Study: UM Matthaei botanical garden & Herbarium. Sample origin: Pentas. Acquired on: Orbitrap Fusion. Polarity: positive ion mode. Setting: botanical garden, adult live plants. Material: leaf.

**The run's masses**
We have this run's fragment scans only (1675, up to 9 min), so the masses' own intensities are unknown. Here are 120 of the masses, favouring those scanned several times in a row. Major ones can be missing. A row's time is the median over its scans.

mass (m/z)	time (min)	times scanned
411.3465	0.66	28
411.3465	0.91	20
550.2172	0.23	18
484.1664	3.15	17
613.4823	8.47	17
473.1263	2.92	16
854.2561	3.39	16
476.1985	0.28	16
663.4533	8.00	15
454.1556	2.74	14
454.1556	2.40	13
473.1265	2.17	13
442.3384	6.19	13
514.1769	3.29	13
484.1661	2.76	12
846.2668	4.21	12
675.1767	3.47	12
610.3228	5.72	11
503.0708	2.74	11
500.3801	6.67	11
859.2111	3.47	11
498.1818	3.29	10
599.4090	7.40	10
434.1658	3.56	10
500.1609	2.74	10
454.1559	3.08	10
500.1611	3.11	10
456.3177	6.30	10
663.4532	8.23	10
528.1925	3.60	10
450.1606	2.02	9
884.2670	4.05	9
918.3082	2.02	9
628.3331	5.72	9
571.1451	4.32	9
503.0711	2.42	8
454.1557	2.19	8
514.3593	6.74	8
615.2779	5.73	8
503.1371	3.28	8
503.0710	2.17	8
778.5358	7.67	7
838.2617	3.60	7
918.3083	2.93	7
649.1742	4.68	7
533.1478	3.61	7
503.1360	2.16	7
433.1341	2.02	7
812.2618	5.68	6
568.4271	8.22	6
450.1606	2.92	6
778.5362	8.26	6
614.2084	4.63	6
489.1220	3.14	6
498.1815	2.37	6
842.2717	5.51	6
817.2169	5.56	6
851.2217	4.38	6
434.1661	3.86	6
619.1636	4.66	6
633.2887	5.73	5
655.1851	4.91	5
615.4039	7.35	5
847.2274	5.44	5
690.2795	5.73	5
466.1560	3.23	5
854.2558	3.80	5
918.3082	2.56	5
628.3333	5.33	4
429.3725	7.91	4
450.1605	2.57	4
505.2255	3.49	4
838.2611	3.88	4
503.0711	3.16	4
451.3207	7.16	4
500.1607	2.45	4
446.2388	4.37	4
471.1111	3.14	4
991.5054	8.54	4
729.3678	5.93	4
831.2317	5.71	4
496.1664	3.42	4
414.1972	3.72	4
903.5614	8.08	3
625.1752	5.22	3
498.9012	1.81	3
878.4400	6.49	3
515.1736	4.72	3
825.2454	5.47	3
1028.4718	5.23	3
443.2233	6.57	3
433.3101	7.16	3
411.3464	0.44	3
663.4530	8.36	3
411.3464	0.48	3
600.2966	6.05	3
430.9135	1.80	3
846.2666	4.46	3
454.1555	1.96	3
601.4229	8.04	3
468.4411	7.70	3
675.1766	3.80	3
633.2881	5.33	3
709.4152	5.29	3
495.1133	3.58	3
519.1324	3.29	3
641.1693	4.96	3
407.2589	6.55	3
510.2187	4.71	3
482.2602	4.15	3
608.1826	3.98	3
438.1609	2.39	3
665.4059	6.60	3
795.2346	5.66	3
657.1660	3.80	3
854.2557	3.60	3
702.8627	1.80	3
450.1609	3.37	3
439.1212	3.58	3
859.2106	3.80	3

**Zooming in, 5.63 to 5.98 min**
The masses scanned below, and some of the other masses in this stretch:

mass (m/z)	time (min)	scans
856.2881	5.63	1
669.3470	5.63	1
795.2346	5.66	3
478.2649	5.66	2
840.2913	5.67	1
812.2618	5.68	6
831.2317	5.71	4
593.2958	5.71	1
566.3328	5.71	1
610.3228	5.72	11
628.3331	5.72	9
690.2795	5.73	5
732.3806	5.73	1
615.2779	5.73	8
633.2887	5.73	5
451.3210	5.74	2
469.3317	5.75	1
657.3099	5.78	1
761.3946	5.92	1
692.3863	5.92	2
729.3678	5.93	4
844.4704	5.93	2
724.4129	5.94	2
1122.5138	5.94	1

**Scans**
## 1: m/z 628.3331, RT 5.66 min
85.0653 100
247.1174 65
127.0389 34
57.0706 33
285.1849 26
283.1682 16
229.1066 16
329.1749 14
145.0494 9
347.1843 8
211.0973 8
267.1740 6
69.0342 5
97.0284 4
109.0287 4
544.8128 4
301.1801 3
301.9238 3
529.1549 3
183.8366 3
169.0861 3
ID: [M+NH4]+ of C31H46O12; a weak lead is 3',4'-Didesulfo-4-carboxyatractyloside, C=C1C2CCC3C4(C)CC(OC5OC(CO)C(O)C(O)C5OC(=O)CC(C)C)CC(C(=O)O)(C(=O)O)C4CCC3(C2)C1O or something close to it. Estimated probability 0.52. Likely class: Prenol lipids.
Peaks:
  57.0706 C4H9+
  69.0342 C4H5O+
  85.0653 C5H9O+
  127.0389 C6H7O3+
  145.0494 C6H9O4+
  211.0973 C11H15O4+
  229.1066 C11H17O5+
  247.1174 C11H19O6+
  267.1740 C19H23O+
  283.1682 C19H23O2+
  285.1849 C19H25O2+
  329.1749 C20H25O4+
  347.1843 C20H27O5+

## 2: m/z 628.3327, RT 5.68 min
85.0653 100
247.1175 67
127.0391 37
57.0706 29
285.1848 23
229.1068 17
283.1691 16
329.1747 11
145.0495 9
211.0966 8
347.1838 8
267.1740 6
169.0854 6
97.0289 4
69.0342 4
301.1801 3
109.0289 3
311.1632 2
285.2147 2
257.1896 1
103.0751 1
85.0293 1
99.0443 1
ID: [M+NH4]+ of C31H46O12; a weak lead is 3',4'-Didesulfo-4-carboxyatractyloside, C=C1C2CCC3C4(C)CC(OC5OC(CO)C(O)C(O)C5OC(=O)CC(C)C)CC(C(=O)O)(C(=O)O)C4CCC3(C2)C1O or something close to it. Estimated probability 0.52. Likely class: Prenol lipids.
Peaks:
  57.0706 C4H9+
  69.0342 C4H5O+
  85.0653 C5H9O+
  97.0289 C5H5O2+
  127.0391 C6H7O3+
  145.0495 C6H9O4+
  169.0854 C9H13O3+
  211.0966 C11H15O4+
  229.1068 C11H17O5+
  247.1175 C11H19O6+
  267.1740 C19H23O+
  283.1691 C19H23O2+
  285.1848 C19H25O2+
  329.1747 C20H25O4+

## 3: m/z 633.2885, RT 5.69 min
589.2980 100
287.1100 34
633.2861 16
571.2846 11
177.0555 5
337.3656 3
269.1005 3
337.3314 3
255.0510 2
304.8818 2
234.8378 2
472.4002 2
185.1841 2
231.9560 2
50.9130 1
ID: Elutes with scan 1, and the two masses fit one molecule, C31H46O12, as [M+NH4]+ there and [M+Na]+ here. [M+Na]+ of C31H46O12; a weak lead is 3',4'-Didesulfo-4-carboxyatractyloside, C=C1C2CCC3C4(C)CC(OC5OC(CO)C(O)C(O)C5OC(=O)CC(C)C)CC(C(=O)O)(C(=O)O)C4CCC3(C2)C1O or something close to it. Estimated probability 0.51.
Candidates for C31H46O12 [M+Na]+, with the chance of each:
  39% 3',4'-Didesulfo-4-carboxyatractyloside, C=C1C2CCC3C4(C)CC(OC5OC(CO)C(O)C(O)C5OC(=O)CC(C)C)CC(C(=O)O)(C(=O)O)C4CCC3(C2)C1O
  61% not listed
Peaks:
  177.0555 C10H9O3+
  287.1100 C11H20NaO7+
  589.2980 C30H46NaO10+ (CO2 lost)
  633.2861 precursor

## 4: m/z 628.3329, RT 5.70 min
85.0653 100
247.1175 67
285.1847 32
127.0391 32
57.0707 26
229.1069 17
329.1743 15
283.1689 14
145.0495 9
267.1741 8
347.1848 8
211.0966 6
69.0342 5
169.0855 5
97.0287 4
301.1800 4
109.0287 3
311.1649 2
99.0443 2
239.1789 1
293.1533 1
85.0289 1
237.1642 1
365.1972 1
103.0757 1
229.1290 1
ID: [M+NH4]+ of C31H46O12; a weak lead is 3',4'-Didesulfo-4-carboxyatractyloside, C=C1C2CCC3C4(C)CC(OC5OC(CO)C(O)C(O)C5OC(=O)CC(C)C)CC(C(=O)O)(C(=O)O)C4CCC3(C2)C1O or something close to it. Estimated probability 0.52. Likely class: Prenol lipids.
Peaks:
  57.0707 C4H9+
  69.0342 C4H5O+
  85.0653 C5H9O+
  97.0287 C5H5O2+
  127.0391 C6H7O3+
  145.0495 C6H9O4+
  169.0855 C9H13O3+
  211.0966 C11H15O4+
  229.1069 C11H17O5+
  247.1175 C11H19O6+
  267.1741 C19H23O+
  283.1689 C19H23O2+
  285.1847 C19H25O2+
  329.1743 C20H25O4+
  347.1848 C20H27O5+

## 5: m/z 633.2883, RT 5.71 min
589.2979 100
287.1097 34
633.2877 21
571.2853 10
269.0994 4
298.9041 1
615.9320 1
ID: Elutes with scan 1, and the two masses fit one molecule, C31H46O12, as [M+NH4]+ there and [M+Na]+ here. [M+Na]+ of C31H46O12; a weak lead is 3',4'-Didesulfo-4-carboxyatractyloside, C=C1C2CCC3C4(C)CC(OC5OC(CO)C(O)C(O)C5OC(=O)CC(C)C)CC(C(=O)O)(C(=O)O)C4CCC3(C2)C1O or something close to it. Estimated probability 0.51.
Candidates for C31H46O12 [M+Na]+, with the chance of each:
  39% 3',4'-Didesulfo-4-carboxyatractyloside, C=C1C2CCC3C4(C)CC(OC5OC(CO)C(O)C(O)C5OC(=O)CC(C)C)CC(C(=O)O)(C(=O)O)C4CCC3(C2)C1O
  61% not listed
Peaks:
  269.0994 C11H18NaO6+
  287.1097 C11H20NaO7+
  589.2979 C30H46NaO10+ (CO2 lost)
  633.2877 precursor

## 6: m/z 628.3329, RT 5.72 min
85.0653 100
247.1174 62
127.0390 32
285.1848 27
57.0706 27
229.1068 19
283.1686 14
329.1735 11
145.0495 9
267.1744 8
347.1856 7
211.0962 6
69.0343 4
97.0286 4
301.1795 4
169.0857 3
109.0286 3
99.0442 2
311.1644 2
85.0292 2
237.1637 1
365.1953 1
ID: [M+NH4]+ of C31H46O12; a weak lead is 3',4'-Didesulfo-4-carboxyatractyloside, C=C1C2CCC3C4(C)CC(OC5OC(CO)C(O)C(O)C5OC(=O)CC(C)C)CC(C(=O)O)(C(=O)O)C4CCC3(C2)C1O or something close to it. Estimated probability 0.52. Likely class: Prenol lipids.
Peaks:
  57.0706 C4H9+
  69.0343 C4H5O+
  85.0653 C5H9O+
  97.0286 C5H5O2+
  127.0390 C6H7O3+
  145.0495 C6H9O4+
  211.0962 C11H15O4+
  229.1068 C11H17O5+
  247.1174 C11H19O6+
  267.1744 C19H23O+
  283.1686 C19H23O2+
  285.1848 C19H25O2+
  329.1735 C20H25O4+
  347.1856 C20H27O5+

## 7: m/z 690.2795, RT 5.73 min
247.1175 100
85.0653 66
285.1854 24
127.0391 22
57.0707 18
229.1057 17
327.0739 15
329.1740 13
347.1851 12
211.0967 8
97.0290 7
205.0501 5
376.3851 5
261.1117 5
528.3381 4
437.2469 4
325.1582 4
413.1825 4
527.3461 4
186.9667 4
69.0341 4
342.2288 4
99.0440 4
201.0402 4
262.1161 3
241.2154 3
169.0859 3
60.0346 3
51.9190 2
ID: Ion C31H48NO14S+, likely [M+NH4]+ of C31H44O14S; structure open. Estimated probability 0.97. Likely class: Prenol lipids.
Peaks:
  57.0707 C4H9+
  85.0653 C5H9O+
  97.0290 C5H5O2+
  127.0391 C6H7O3+
  205.0501 C11H9O4+
  211.0967 C11H15O4+
  229.1057 C15H17S+
  247.1175 C11H19O6+
  261.1117 C15H17O4+
  285.1854 C19H25O2+
  325.1582 C24H21O+
  327.0739 C11H19O9S+
  329.1740 C20H25O4+

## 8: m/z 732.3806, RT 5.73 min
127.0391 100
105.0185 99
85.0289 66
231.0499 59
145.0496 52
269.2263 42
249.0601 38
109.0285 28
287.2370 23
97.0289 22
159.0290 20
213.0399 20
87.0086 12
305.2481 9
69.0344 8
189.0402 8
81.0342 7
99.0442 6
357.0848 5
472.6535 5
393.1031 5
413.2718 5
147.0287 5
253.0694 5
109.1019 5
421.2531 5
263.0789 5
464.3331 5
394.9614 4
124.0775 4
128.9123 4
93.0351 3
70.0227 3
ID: Ion C35H58NO15+, likely [M+NH4]+ of C35H54O15; structure open. Estimated probability 0.94.
Peaks:
  69.0344 C4H5O+
  81.0342 C5H5O+
  85.0289 C4H5O2+
  87.0086 C3H3O3+
  97.0289 C5H5O2+
  99.0442 C5H7O2+
  105.0185 C3H5O4+
  109.0285 C6H5O2+
  109.1019 C8H13+
  127.0391 C6H7O3+
  145.0496 C6H9O4+
  147.0287 C5H7O5+
  159.0290 C6H7O5+
  189.0402 C7H9O6+
  213.0399 C9H9O6+
  231.0499 C9H11O7+
  249.0601 C9H13O8+
  269.2263 C20H29+
  287.2370 C20H31O+
  305.2481 C20H33O2+
  393.1031 C15H21O12+

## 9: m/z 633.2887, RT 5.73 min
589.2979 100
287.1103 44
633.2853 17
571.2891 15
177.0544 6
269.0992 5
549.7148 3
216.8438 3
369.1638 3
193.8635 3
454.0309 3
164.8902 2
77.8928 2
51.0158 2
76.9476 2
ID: Comes out with scan 1, and together they fit one molecule, C31H46O12, as [M+NH4]+ there and [M+Na]+ here. [M+Na]+ of C31H46O12; a weak lead is 3',4'-Didesulfo-4-carboxyatractyloside, C=C1C2CCC3C4(C)CC(OC5OC(CO)C(O)C(O)C5OC(=O)CC(C)C)CC(C(=O)O)(C(=O)O)C4CCC3(C2)C1O or something close to it. Estimated probability 0.51.
Candidates for C31H46O12 [M+Na]+, with the chance of each:
  39% 3',4'-Didesulfo-4-carboxyatractyloside, C=C1C2CCC3C4(C)CC(OC5OC(CO)C(O)C(O)C5OC(=O)CC(C)C)CC(C(=O)O)(C(=O)O)C4CCC3(C2)C1O
  61% not listed
Peaks:
  177.0544 C10H9O3+
  269.0992 C11H18NaO6+
  287.1103 C11H20NaO7+
  571.2891 C30H44NaO9+ (CH2O3 lost)
  589.2979 C30H46NaO10+ (CO2 lost)
  633.2853 precursor

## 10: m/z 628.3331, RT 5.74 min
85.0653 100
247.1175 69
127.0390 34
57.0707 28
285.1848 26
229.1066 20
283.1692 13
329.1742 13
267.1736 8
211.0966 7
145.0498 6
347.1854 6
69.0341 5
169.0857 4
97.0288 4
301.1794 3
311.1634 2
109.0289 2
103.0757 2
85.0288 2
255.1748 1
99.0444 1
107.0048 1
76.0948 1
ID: [M+NH4]+ of C31H46O12; a weak lead is 3',4'-Didesulfo-4-carboxyatractyloside, C=C1C2CCC3C4(C)CC(OC5OC(CO)C(O)C(O)C5OC(=O)CC(C)C)CC(C(=O)O)(C(=O)O)C4CCC3(C2)C1O or something close to it. Estimated probability 0.52.
Peaks:
  57.0707 C4H9+
  69.0341 C4H5O+
  85.0653 C5H9O+
  127.0390 C6H7O3+
  145.0498 C6H9O4+
  169.0857 C9H13O3+
  211.0966 C11H15O4+
  229.1066 C11H17O5+
  247.1175 C11H19O6+
  267.1736 C19H23O+
  283.1692 C19H23O2+
  285.1848 C19H25O2+
  329.1742 C20H25O4+
  347.1854 C20H27O5+

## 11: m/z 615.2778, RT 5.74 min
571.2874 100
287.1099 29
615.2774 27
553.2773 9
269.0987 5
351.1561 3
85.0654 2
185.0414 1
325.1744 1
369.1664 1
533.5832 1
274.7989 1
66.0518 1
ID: Ion C31H44NaO11+, likely [M+Na]+ of C31H44O11; structure open. Estimated probability 0.98. Likely class: Prenol lipids.
Peaks:
  269.0987 C11H18NaO6+
  287.1099 C11H20NaO7+
  553.2773 C30H42NaO8+ (CH2O3 lost)
  571.2874 C30H44NaO9+ (CO2 lost)
  615.2774 precursor

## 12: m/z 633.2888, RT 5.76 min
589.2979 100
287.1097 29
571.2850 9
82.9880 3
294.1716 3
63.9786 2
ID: Comes out with scan 1, and together they fit one molecule, C31H46O12, as [M+NH4]+ there and [M+Na]+ here. [M+Na]+ of C31H46O12; a weak lead is 3',4'-Didesulfo-4-carboxyatractyloside, C=C1C2CCC3C4(C)CC(OC5OC(CO)C(O)C(O)C5OC(=O)CC(C)C)CC(C(=O)O)(C(=O)O)C4CCC3(C2)C1O or something close to it. Estimated probability 0.51.
Candidates for C31H46O12 [M+Na]+, with the chance of each:
  39% 3',4'-Didesulfo-4-carboxyatractyloside, C=C1C2CCC3C4(C)CC(OC5OC(CO)C(O)C(O)C5OC(=O)CC(C)C)CC(C(=O)O)(C(=O)O)C4CCC3(C2)C1O
  61% not listed
Peaks:
  287.1097 C11H20NaO7+
  589.2979 C30H46NaO10+ (CO2 lost)

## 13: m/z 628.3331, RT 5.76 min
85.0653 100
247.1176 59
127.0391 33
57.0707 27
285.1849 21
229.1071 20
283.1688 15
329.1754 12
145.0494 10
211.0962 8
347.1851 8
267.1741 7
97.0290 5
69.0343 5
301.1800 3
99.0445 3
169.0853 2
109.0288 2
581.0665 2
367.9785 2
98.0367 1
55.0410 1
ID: [M+NH4]+ of C31H46O12; a weak lead is 3',4'-Didesulfo-4-carboxyatractyloside, C=C1C2CCC3C4(C)CC(OC5OC(CO)C(O)C(O)C5OC(=O)CC(C)C)CC(C(=O)O)(C(=O)O)C4CCC3(C2)C1O or something close to it. Estimated probability 0.52. Likely class: Prenol lipids.
Peaks:
  57.0707 C4H9+
  69.0343 C4H5O+
  85.0653 C5H9O+
  97.0290 C5H5O2+
  127.0391 C6H7O3+
  145.0494 C6H9O4+
  211.0962 C11H15O4+
  229.1071 C11H17O5+
  247.1176 C11H19O6+
  267.1741 C19H23O+
  283.1688 C19H23O2+
  285.1849 C19H25O2+
  329.1754 C20H25O4+
  347.1851 C20H27O5+

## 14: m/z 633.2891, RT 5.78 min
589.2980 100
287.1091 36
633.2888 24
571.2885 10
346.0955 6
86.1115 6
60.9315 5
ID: Elutes with scan 1, and the two masses fit one molecule, C31H46O12, as [M+NH4]+ there and [M+Na]+ here. [M+Na]+ of C31H46O12; a weak lead is 3',4'-Didesulfo-4-carboxyatractyloside, C=C1C2CCC3C4(C)CC(OC5OC(CO)C(O)C(O)C5OC(=O)CC(C)C)CC(C(=O)O)(C(=O)O)C4CCC3(C2)C1O or something close to it. Estimated probability 0.51.
Candidates for C31H46O12 [M+Na]+, with the chance of each:
  39% 3',4'-Didesulfo-4-carboxyatractyloside, C=C1C2CCC3C4(C)CC(OC5OC(CO)C(O)C(O)C5OC(=O)CC(C)C)CC(C(=O)O)(C(=O)O)C4CCC3(C2)C1O
  61% not listed
Peaks:
  287.1091 C11H20NaO7+
  571.2885 C30H44NaO9+ (CH2O3 lost)
  589.2980 C30H46NaO10+ (CO2 lost)
  633.2888 precursor

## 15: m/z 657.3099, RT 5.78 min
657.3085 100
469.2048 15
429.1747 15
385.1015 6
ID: The ion is C32H49O14+. This scan alone may not settle the call.

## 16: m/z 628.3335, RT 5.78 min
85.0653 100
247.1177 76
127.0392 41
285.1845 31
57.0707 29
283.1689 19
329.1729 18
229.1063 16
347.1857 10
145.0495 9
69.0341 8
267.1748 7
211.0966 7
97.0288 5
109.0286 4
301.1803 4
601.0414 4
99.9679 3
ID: [M+NH4]+ of C31H46O12; a weak lead is 3',4'-Didesulfo-4-carboxyatractyloside, C=C1C2CCC3C4(C)CC(OC5OC(CO)C(O)C(O)C5OC(=O)CC(C)C)CC(C(=O)O)(C(=O)O)C4CCC3(C2)C1O or something close to it. Estimated probability 0.52. Likely class: Prenol lipids.
Peaks:
  57.0707 C4H9+
  69.0341 C4H5O+
  85.0653 C5H9O+
  97.0288 C5H5O2+
  109.0286 C6H5O2+
  127.0392 C6H7O3+
  145.0495 C6H9O4+
  211.0966 C11H15O4+
  229.1063 C11H17O5+
  247.1177 C11H19O6+
  267.1748 C19H23O+
  283.1689 C19H23O2+
  285.1845 C19H25O2+
  347.1857 C20H27O5+

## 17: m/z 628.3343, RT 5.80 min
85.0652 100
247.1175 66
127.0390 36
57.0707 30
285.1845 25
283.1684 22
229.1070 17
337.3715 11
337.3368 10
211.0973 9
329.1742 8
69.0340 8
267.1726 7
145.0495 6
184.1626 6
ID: [M+NH4]+ of C31H46O12; a weak lead is 3',4'-Didesulfo-4-carboxyatractyloside, C=C1C2CCC3C4(C)CC(OC5OC(CO)C(O)C(O)C5OC(=O)CC(C)C)CC(C(=O)O)(C(=O)O)C4CCC3(C2)C1O or something close to it. Estimated probability 0.52. Likely class: Prenol lipids.
Peaks:
  57.0707 C4H9+
  69.0340 C4H5O+
  85.0652 C5H9O+
  127.0390 C6H7O3+
  145.0495 C6H9O4+
  211.0973 C11H15O4+
  229.1070 C11H17O5+
  247.1175 C11H19O6+
  283.1684 C19H23O2+
  285.1845 C19H25O2+
  329.1742 C20H25O4+

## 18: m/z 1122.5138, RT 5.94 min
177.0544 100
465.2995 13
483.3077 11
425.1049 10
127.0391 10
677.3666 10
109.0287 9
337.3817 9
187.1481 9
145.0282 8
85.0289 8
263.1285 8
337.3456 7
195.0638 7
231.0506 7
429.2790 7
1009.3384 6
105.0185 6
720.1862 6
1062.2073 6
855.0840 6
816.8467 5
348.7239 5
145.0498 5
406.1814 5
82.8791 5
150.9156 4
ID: Ion formula probably C50H85KNO24+. This ion alone may not settle the call. Estimated probability 0.58.
Peaks:
  85.0289 C4H5O2+
  105.0185 C3H5O4+
  109.0287 C6H5O2+
  127.0391 C6H7O3+
  145.0282 C9H5O2+
  145.0498 C6H9O4+
  177.0544 C10H9O3+
  187.1481 C14H19+
  231.0506 C9H11O7+
  263.1285 C15H19O4+
  337.3456 C23H45O+
  337.3817 C24H49+
  406.1814 C28H24NO2+
  425.1049 C14H26KO12+
  677.3666 C35H58KO10+
  720.1862 C25H38NO23+

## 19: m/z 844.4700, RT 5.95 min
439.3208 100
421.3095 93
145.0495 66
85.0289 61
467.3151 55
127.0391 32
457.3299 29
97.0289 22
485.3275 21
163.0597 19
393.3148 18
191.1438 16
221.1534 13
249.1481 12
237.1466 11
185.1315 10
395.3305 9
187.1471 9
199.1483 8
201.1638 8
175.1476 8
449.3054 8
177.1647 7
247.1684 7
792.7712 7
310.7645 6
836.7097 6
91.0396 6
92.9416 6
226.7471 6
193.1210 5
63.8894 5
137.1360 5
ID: Level 3: C42H66O16 | [M+NH4]+ | CC1CCC2(C(=O)OC3OC(COC4OC(CO)C(O)C(O)C4O)C(O)C(O)C3O)CCC3(C)C(=CCC4C5(C)CCC(O)C(C)(C(=O)O)C5CCC43C)C2C1(C)O or isomer. Compound class: Lipids and lipid-like molecules > Prenol lipids.
Peaks:
  85.0289 C4H5O2+
  97.0289 C5H5O2+
  127.0391 C6H7O3+
  145.0495 C6H9O4+
  163.0597 C6H11O5+
  191.1438 C13H19O+
  221.1534 C14H21O2+
  247.1684 C16H23O2+
  393.3148 C28H41O+
  421.3095 C29H41O2+
  439.3208 C29H43O3+
  449.3054 C30H41O3+
  457.3299 C29H45O4+
  467.3151 C30H43O4+
  485.3275 C30H45O5+

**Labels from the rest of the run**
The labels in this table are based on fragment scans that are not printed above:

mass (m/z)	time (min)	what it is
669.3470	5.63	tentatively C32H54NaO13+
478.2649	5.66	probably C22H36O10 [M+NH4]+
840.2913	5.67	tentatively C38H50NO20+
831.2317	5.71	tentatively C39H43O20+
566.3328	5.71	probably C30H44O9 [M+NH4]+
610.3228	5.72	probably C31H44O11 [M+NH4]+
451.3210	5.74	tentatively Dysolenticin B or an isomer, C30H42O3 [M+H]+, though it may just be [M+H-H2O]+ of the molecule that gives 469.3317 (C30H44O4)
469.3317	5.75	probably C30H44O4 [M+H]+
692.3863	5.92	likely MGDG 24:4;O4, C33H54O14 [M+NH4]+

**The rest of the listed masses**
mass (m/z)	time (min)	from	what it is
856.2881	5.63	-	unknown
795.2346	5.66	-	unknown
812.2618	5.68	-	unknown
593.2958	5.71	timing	probably [M+H-H2O]+ of the molecule that gives 628.3331 (tentatively 3',4'-Didesulfo-4-carboxyatractyloside or an isomer)
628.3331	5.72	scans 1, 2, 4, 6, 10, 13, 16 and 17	tentatively 3',4'-Didesulfo-4-carboxyatractyloside or an isomer, C31H46O12 [M+NH4]+
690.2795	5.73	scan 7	probably C31H44O14S [M+NH4]+
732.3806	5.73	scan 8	probably C35H54O15 [M+NH4]+
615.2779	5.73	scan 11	probably C31H44O11 [M+Na]+
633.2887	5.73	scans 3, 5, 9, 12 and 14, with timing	probably [M+Na]+ of the molecule that gives 628.3331 (tentatively 3',4'-Didesulfo-4-carboxyatractyloside or an isomer)
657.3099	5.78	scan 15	probably C32H49O14+
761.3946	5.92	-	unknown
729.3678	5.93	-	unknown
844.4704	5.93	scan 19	tentatively CC1CCC2(C(=O)OC3OC(COC4OC(CO)C(O)C(O)C4O)C(O)C(O)C3O)CCC3(C)C(=CCC4C5(C)CCC(O)C(C)(C(=O)O)C5CCC43C)C2C1(C)O or an isomer, C42H66O16 [M+NH4]+
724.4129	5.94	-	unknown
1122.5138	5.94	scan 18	tentatively C50H85KNO24+

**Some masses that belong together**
- At 5.72 min, 3 masses probably come from one molecule, tentatively 3',4'-Didesulfo-4-carboxyatractyloside or an isomer (C31H46O12): 628.3331 [M+NH4]+, 633.2887 [M+Na]+ and 593.2958 [M+H-H2O]+.